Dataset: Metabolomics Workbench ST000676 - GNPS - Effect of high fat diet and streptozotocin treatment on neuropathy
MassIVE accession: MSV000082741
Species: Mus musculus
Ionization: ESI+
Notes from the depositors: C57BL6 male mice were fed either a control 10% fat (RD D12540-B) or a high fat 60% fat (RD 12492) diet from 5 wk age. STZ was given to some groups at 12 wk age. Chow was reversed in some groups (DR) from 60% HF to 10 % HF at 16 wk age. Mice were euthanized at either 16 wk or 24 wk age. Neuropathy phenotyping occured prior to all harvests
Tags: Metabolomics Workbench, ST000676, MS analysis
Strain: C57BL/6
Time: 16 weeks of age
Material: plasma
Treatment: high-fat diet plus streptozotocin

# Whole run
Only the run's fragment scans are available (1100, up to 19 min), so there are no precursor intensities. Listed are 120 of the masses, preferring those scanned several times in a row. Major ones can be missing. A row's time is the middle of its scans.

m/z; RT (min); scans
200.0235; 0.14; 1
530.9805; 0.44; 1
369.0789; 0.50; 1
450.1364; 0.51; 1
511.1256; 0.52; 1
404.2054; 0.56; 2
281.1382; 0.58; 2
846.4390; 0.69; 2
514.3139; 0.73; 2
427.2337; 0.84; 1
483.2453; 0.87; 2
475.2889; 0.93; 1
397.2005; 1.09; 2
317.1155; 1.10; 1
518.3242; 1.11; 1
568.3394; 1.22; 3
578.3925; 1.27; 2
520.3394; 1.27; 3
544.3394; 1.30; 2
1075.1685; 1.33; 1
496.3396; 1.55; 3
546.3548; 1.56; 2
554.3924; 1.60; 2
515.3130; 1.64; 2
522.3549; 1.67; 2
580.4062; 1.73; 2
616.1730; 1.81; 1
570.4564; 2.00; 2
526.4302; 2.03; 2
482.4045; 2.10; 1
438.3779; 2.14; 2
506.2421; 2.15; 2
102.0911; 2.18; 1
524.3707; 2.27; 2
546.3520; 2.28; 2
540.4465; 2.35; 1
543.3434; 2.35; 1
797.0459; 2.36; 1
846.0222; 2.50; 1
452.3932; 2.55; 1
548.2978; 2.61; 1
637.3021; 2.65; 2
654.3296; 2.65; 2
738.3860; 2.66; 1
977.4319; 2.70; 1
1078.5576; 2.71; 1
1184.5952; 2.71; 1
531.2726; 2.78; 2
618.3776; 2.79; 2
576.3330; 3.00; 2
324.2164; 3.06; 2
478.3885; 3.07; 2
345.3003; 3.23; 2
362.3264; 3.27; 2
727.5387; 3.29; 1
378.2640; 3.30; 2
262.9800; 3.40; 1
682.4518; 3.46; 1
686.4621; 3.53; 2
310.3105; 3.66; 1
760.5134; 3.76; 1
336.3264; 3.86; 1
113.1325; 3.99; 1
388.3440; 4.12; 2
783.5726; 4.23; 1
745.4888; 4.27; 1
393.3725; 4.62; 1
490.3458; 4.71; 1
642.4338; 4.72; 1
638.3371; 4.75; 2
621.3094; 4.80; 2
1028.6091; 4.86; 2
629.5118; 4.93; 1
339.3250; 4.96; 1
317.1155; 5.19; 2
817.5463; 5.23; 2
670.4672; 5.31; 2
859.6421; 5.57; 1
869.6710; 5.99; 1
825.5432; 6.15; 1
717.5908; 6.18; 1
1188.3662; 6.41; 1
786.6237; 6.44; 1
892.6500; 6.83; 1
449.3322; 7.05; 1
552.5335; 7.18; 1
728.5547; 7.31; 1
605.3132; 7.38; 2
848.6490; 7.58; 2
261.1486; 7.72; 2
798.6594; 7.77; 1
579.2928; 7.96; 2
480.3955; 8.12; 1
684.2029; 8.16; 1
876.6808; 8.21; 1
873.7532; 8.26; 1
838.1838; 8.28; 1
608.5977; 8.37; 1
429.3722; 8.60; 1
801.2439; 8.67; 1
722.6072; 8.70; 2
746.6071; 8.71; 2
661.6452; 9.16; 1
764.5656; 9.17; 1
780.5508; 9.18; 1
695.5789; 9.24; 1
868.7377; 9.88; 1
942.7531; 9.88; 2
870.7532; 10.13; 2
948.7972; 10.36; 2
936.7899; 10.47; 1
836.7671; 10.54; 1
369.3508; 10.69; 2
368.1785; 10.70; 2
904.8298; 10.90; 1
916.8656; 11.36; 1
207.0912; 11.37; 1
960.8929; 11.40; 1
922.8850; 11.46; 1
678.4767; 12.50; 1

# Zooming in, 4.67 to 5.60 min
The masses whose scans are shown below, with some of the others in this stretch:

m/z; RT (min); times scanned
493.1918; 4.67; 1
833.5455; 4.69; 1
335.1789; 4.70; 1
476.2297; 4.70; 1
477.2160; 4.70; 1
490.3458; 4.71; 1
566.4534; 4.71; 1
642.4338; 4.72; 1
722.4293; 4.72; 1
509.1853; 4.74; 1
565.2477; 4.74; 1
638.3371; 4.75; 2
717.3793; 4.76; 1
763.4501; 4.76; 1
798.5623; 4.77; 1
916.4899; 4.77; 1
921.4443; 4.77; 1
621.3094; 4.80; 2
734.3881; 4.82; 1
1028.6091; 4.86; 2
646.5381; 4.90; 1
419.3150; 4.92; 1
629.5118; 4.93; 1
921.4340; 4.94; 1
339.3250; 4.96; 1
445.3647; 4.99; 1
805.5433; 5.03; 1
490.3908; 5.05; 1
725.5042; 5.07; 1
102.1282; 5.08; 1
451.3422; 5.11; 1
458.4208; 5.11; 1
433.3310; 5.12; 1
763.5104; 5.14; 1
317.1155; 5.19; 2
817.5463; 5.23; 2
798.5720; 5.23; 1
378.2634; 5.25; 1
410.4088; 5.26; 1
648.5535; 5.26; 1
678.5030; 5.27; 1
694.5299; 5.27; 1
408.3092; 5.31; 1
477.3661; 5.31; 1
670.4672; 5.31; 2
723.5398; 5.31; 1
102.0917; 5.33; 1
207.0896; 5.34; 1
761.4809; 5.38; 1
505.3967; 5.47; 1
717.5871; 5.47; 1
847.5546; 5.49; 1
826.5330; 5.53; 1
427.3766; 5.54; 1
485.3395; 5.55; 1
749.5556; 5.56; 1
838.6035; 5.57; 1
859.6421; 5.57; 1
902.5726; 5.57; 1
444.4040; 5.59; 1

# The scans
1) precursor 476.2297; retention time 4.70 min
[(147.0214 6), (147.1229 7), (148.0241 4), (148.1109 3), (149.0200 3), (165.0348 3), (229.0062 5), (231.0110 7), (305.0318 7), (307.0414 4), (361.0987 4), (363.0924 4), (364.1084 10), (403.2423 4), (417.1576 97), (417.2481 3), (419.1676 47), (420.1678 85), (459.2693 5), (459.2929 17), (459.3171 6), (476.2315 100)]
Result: Precursor loses C4H8 to 420.1678, C3H9N to 417.1576. Fragments with one fitting formula: 147.1229 C5H15N4O+.

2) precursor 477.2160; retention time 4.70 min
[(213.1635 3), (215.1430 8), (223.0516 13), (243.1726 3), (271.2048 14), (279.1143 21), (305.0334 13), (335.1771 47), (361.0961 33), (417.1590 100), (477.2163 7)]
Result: Candidate ion formulas, none certain: C31H29N2O3+, score 0.16.

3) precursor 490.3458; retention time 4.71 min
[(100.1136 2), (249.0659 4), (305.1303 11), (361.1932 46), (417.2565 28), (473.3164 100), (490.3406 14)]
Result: Tentative composition C29H49NO3P+. Class: Benzene and substituted derivatives.
Peak formulas, by exact mass: 305.1303 = C17H22O3P+ | 361.1932 = C21H30O3P+ | 417.2565 = C25H38O3P+ loss of C4H11N | 473.3164 = C29H46O3P+ loss of NH3 | 490.3406 = C29H49NO3P+ precursor

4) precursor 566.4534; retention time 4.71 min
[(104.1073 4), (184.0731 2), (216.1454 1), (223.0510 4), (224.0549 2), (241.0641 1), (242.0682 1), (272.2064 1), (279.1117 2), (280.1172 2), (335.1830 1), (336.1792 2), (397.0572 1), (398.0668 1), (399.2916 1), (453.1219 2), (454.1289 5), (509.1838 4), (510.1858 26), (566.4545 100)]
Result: Tentative composition C30H65NO6P+.

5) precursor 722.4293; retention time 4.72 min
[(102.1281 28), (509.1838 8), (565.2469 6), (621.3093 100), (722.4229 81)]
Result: Fragments with one fitting formula: 102.1281 C6H16N+. Candidate ion formulas, none certain: C35H64NO14+, score 0.23.

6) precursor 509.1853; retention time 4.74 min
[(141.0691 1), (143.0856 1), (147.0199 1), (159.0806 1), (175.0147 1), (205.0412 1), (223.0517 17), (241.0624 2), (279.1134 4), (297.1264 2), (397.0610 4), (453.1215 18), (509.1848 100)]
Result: Likely metal adduct ion.

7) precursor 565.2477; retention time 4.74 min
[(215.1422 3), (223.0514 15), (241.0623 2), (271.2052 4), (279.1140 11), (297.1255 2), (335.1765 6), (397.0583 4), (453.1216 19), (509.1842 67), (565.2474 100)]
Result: Tentative composition C29H43O7P2+.
Peak formulas, by exact mass: 215.1422 = C15H19O+ | 223.0514 = C11H12O3P+ | 271.2052 = C19H27O+ | 279.1140 = C15H20O3P+ | 397.0583 = C17H19O7P2+ | 453.1216 = C21H27O7P2+ | 509.1842 = C25H35O7P2+ loss of C4H8 | 565.2474 = C29H43O7P2+ precursor

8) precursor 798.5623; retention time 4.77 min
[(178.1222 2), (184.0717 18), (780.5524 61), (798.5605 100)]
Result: C44H81NO9P+; most likely C44H80NO9P as [M+H]+. No structure assigned. Class: Glycerophospholipids.
Peak formulas, by exact mass: 184.0717 = C5H15NO4P+ | 780.5524 = C44H79NO8P+ loss of H2O | 798.5605 = C44H81NO9P+ precursor

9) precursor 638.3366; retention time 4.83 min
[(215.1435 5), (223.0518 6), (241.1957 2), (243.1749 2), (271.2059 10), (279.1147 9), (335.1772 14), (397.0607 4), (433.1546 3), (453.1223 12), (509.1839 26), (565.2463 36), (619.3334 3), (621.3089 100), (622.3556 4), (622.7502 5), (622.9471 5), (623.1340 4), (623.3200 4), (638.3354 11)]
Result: Tentative composition C33H54NO7P2+.
Chance of each structure for C33H50O7P2 [M+NH4]+: CC(C)(C)c1ccc(OP2OCC3(CO2)COP(=O)(Oc2ccc(C(C)(C)C)cc2C(C)(C)C)OC3)c(C(C)(C)C)c1: 0.39 | not listed: 0.61
Peak formulas, by exact mass: 215.1435 = C15H19O+ | 223.0518 = C11H12O3P+ | 271.2059 = C19H27O+ | 453.1223 = C21H27O7P2+ | 509.1839 = C25H35O7P2+ | 565.2463 = C29H43O7P2+ loss of C4H11N | 621.3089 = C33H51O7P2+ loss of NH3 | 638.3354 = C33H54NO7P2+ precursor

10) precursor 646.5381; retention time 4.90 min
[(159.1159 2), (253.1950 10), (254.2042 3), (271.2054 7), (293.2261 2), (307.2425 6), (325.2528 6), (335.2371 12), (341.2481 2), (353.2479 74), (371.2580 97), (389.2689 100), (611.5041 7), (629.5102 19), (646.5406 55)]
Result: Tentative composition C40H72NO5+.
Peak formulas, by exact mass: 253.1950 = C19H25+ | 271.2054 = C19H27O+ | 307.2425 = C23H31+ | 325.2528 = C23H33O+ | 335.2371 = C24H31O+ | 353.2479 = C24H33O2+ | 389.2689 = C24H37O4+ | 611.5041 = C40H67O4+ loss of H2O + NH3 | 629.5102 = C40H69O5+ loss of NH3 | 646.5406 = C40H72NO5+ precursor

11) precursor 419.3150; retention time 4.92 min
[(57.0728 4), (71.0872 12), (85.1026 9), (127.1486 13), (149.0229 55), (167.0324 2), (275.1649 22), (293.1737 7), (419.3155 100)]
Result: [M+H]+ of C26H42O4; probably Diisononyl phthalate, CC(C)CCCCCCOC(=O)c1ccccc1C(=O)OCCCCCCC(C)C or a near isomer. Class: Benzene and substituted derivatives.
Peak formulas, by exact mass: 127.1486 = C9H19+ | 149.0229 = C8H5O3+ | 275.1649 = C17H23O3+ | 293.1737 = C17H25O4+ | 419.3155 = C26H43O4+ precursor

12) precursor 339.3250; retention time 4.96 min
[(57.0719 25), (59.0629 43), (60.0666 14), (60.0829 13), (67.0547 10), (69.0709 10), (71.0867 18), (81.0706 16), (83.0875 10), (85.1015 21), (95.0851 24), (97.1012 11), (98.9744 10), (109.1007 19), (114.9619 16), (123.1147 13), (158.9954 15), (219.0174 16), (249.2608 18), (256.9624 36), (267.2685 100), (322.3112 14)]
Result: Fragments with one fitting formula: 109.1007 C8H13+, 97.1012 C7H13+, 95.0851 C7H11+, 85.1015 C6H13+, 81.0706 C6H9+, 69.0709 C5H9+, 67.0547 C5H7+.

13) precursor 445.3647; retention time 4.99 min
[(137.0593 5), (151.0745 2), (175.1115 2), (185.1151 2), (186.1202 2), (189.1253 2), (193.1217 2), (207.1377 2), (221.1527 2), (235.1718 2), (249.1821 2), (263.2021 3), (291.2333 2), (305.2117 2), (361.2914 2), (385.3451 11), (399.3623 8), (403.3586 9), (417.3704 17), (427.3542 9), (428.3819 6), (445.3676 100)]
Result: Composition C29H49O3+; not identified further. Class: Prenol lipids.
Peak formulas, by exact mass: 137.0593 = C8H9O2+ | 151.0745 = C9H11O2+ | 175.1115 = C12H15O+ | 193.1217 = C12H17O2+ | 207.1377 = C13H19O2+ | 221.1527 = C14H21O2+ | 263.2021 = C17H27O2+ | 291.2333 = C19H31O2+ | 305.2117 = C19H29O3+ | 385.3451 = C27H45O+ loss of C2H4O2 | 399.3623 = C28H47O+ loss of CH2O2 | 403.3586 = C27H47O2+ loss of C2H2O | 417.3704 = C28H49O2+ loss of CO | 427.3542 = C29H47O2+ loss of H2O | 445.3676 = C29H49O3+ precursor

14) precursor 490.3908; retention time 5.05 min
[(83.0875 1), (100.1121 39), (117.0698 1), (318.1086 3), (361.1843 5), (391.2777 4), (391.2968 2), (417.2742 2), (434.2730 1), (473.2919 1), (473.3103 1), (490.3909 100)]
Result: Fragments with one fitting formula: 100.1121 C6H14N+. Candidate ion formulas, none certain: C30H52NO4+, score 0.15.

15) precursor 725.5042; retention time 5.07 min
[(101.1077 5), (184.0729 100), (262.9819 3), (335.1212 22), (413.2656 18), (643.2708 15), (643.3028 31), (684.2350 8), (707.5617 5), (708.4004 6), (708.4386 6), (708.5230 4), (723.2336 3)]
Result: Tentatively the lipid PS 30:0 (C36H70NO10P, [M+NH4]+).
Peak formulas, by exact mass: 101.1077 = C5H13N2+ | 184.0729 = C5H15NO4P+ | 413.2656 = C19H42O7P+

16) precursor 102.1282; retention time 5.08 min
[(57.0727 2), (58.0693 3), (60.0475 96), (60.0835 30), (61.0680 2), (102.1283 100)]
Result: Tentative composition C6H16N+. Much of the strong signal is not assigned to this ion.

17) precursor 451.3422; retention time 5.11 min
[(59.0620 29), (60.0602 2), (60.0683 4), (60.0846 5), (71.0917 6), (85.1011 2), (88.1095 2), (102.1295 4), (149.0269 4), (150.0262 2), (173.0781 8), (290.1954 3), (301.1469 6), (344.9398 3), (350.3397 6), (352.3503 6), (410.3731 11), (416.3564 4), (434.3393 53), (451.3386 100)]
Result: Tentative composition C27H47O5+. Another ion of the same compound would help confirm this.

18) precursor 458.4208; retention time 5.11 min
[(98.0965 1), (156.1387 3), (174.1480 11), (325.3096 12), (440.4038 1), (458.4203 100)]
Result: C27H56NO4+; most likely C27H55NO4 as [M+H]+. No structure assigned. Class: Fatty Acyls.
Chance of each structure for C27H55NO4 [M+H]+: CCCCCCCCCCCCCCCCCC(=O)OC(C)CN(CC(C)O)CC(C)O (in silico): 0.10 | not listed: 0.90
Peak formulas, by exact mass: 98.0965 = C6H12N+ | 156.1387 = C9H18NO+ | 174.1480 = C9H20NO2+ | 325.3096 = C21H41O2+ | 458.4203 = C27H56NO4+ precursor

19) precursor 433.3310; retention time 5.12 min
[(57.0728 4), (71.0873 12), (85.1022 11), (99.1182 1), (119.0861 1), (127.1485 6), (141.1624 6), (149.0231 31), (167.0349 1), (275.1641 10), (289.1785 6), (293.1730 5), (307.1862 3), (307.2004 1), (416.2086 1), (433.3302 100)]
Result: C27H45O4+; most likely C27H44O4 as [M+H]+. No structure assigned. Class: Benzene and substituted derivatives.
Peak formulas, by exact mass: 119.0861 = C9H11+ | 127.1485 = C9H19+ | 149.0231 = C8H5O3+ | 275.1641 = C17H23O3+ | 289.1785 = C18H25O3+ | 293.1730 = C17H25O4+ | 433.3302 = C27H45O4+ precursor

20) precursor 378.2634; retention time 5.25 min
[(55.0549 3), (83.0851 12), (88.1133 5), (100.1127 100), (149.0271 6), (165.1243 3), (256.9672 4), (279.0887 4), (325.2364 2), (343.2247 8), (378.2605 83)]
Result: C22H36NO4+; most likely C22H35NO4 as [M+H]+. No structure assigned. Class: Benzene and substituted derivatives.
Peak formulas, by exact mass: 83.0851 = C6H11+ | 100.1127 = C6H14N+ | 343.2247 = C22H31O3+ loss of H2O + NH3 | 378.2605 = C22H36NO4+ precursor

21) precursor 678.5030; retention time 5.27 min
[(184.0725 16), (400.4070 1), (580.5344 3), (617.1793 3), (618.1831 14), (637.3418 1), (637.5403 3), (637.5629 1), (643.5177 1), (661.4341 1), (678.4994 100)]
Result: Level 3: PC 28:0 | C36H72NO8P | [M+H]+.
Peak formulas, by exact mass: 184.0725 = C5H15NO4P+ | 678.4994 = C36H73NO8P+ precursor

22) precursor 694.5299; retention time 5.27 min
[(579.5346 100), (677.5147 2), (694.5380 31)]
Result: Tentative composition C37H77NO8P+.

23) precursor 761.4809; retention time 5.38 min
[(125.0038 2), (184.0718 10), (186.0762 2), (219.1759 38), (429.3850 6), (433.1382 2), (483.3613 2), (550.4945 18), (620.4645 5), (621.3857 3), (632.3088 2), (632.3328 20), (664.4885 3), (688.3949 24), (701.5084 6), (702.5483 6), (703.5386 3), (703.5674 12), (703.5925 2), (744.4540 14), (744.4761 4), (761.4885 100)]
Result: Precursor loses NH3 to 744.4540, C2H8NO4P to 620.4645.

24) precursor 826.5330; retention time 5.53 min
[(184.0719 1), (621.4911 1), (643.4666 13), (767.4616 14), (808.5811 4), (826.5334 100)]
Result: C46H78NNaO8P+; most likely C46H78NO8P as [M+Na]+. No structure assigned. Class: Glycerophospholipids.
Peak formulas, by exact mass: 767.4616 = C43H69NaO8P+ loss of C3H9N | 826.5334 = C46H78NNaO8P+ precursor

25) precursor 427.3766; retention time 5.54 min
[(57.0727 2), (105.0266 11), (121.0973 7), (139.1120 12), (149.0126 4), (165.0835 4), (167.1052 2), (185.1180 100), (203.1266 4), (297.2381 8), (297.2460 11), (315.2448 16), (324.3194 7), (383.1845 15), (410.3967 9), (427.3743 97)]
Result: Composition C26H51O4+; not identified further. Another ion of the same compound would help confirm this.
Peak formulas, by exact mass: 139.1120 = C9H15O+ | 185.1180 = C10H17O3+ | 203.1266 = C10H19O4+ | 427.3743 = C26H51O4+ precursor

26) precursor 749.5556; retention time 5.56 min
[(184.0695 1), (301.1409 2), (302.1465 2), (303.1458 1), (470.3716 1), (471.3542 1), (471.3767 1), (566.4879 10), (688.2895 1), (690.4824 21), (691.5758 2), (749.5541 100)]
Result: C41H79N2NaO6P+; most likely C41H79N2O6P as [M+Na]+. No structure assigned. Class: Sphingolipids.
Peak formulas, by exact mass: 470.3716 = C25H54NNaO3P+ | 690.4824 = C38H70NNaO6P+ loss of C3H9N | 749.5541 = C41H79N2NaO6P+ precursor

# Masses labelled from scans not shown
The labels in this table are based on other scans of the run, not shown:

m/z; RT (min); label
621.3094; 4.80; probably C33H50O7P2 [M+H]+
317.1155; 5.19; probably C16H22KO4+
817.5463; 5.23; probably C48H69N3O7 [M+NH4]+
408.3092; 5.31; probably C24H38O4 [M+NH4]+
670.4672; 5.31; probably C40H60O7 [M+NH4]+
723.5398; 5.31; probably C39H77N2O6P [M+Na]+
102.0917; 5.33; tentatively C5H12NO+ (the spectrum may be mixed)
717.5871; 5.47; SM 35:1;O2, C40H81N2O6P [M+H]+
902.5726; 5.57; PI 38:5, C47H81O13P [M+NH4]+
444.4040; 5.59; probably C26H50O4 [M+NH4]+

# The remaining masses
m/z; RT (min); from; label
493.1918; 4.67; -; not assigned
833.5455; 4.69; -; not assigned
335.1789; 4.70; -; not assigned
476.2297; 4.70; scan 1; not assigned
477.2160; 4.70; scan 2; not assigned
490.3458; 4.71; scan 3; tentatively C29H49NO3P+
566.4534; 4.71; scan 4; tentatively C30H65NO6P+
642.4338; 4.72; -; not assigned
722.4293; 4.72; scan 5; not assigned
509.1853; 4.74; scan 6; probably a metal adduct ion
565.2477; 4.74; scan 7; tentatively C29H43O7P2+
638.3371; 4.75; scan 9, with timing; probably [M+NH4]+ of the molecule that gives 621.3094 (C33H50O7P2)
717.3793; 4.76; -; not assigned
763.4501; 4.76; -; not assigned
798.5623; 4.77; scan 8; probably C44H80NO9P [M+H]+
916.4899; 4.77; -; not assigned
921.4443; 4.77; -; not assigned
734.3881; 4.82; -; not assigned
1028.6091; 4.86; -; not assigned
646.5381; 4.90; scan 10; tentatively C40H72NO5+
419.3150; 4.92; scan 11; likely Diisononyl phthalate or an isomer, C26H42O4 [M+H]+, usually a lab contaminant
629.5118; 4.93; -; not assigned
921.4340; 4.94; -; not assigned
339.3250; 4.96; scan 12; not assigned
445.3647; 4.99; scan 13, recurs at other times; C29H49O3+ (perhaps background, or a peak's tail)
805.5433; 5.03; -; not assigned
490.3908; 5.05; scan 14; not assigned
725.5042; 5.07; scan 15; tentatively PS 30:0, C36H70NO10P [M+NH4]+
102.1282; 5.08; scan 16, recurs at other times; tentatively C6H16N+ (the spectrum may be mixed) (perhaps background, or a peak's tail)
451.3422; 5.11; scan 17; tentatively C27H47O5+
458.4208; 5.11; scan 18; probably C27H55NO4 [M+H]+
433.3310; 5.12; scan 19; probably C27H44O4 [M+H]+
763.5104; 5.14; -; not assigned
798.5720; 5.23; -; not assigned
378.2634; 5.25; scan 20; probably C22H35NO4 [M+H]+
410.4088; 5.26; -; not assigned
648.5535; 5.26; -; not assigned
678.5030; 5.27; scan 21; PC 28:0, C36H72NO8P [M+H]+
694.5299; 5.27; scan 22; tentatively C37H77NO8P+
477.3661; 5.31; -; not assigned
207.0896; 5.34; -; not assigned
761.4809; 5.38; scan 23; not assigned
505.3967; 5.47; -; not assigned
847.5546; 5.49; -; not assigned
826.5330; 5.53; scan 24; probably C46H78NO8P [M+Na]+
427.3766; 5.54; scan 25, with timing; probably [M+H]+ of the molecule that gives 444.4040 (C26H50O4)
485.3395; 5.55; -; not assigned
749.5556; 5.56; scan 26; probably C41H79N2O6P [M+Na]+
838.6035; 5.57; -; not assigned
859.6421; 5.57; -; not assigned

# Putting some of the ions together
- At 4.80 min, 2 masses probably come from one molecule, C33H50O7P2: 621.3094 [M+H]+ and 638.3371 [M+NH4]+.
- At 5.59 min, 2 masses probably come from one molecule, C26H50O4: 444.4040 [M+NH4]+ and 427.3766 [M+H]+.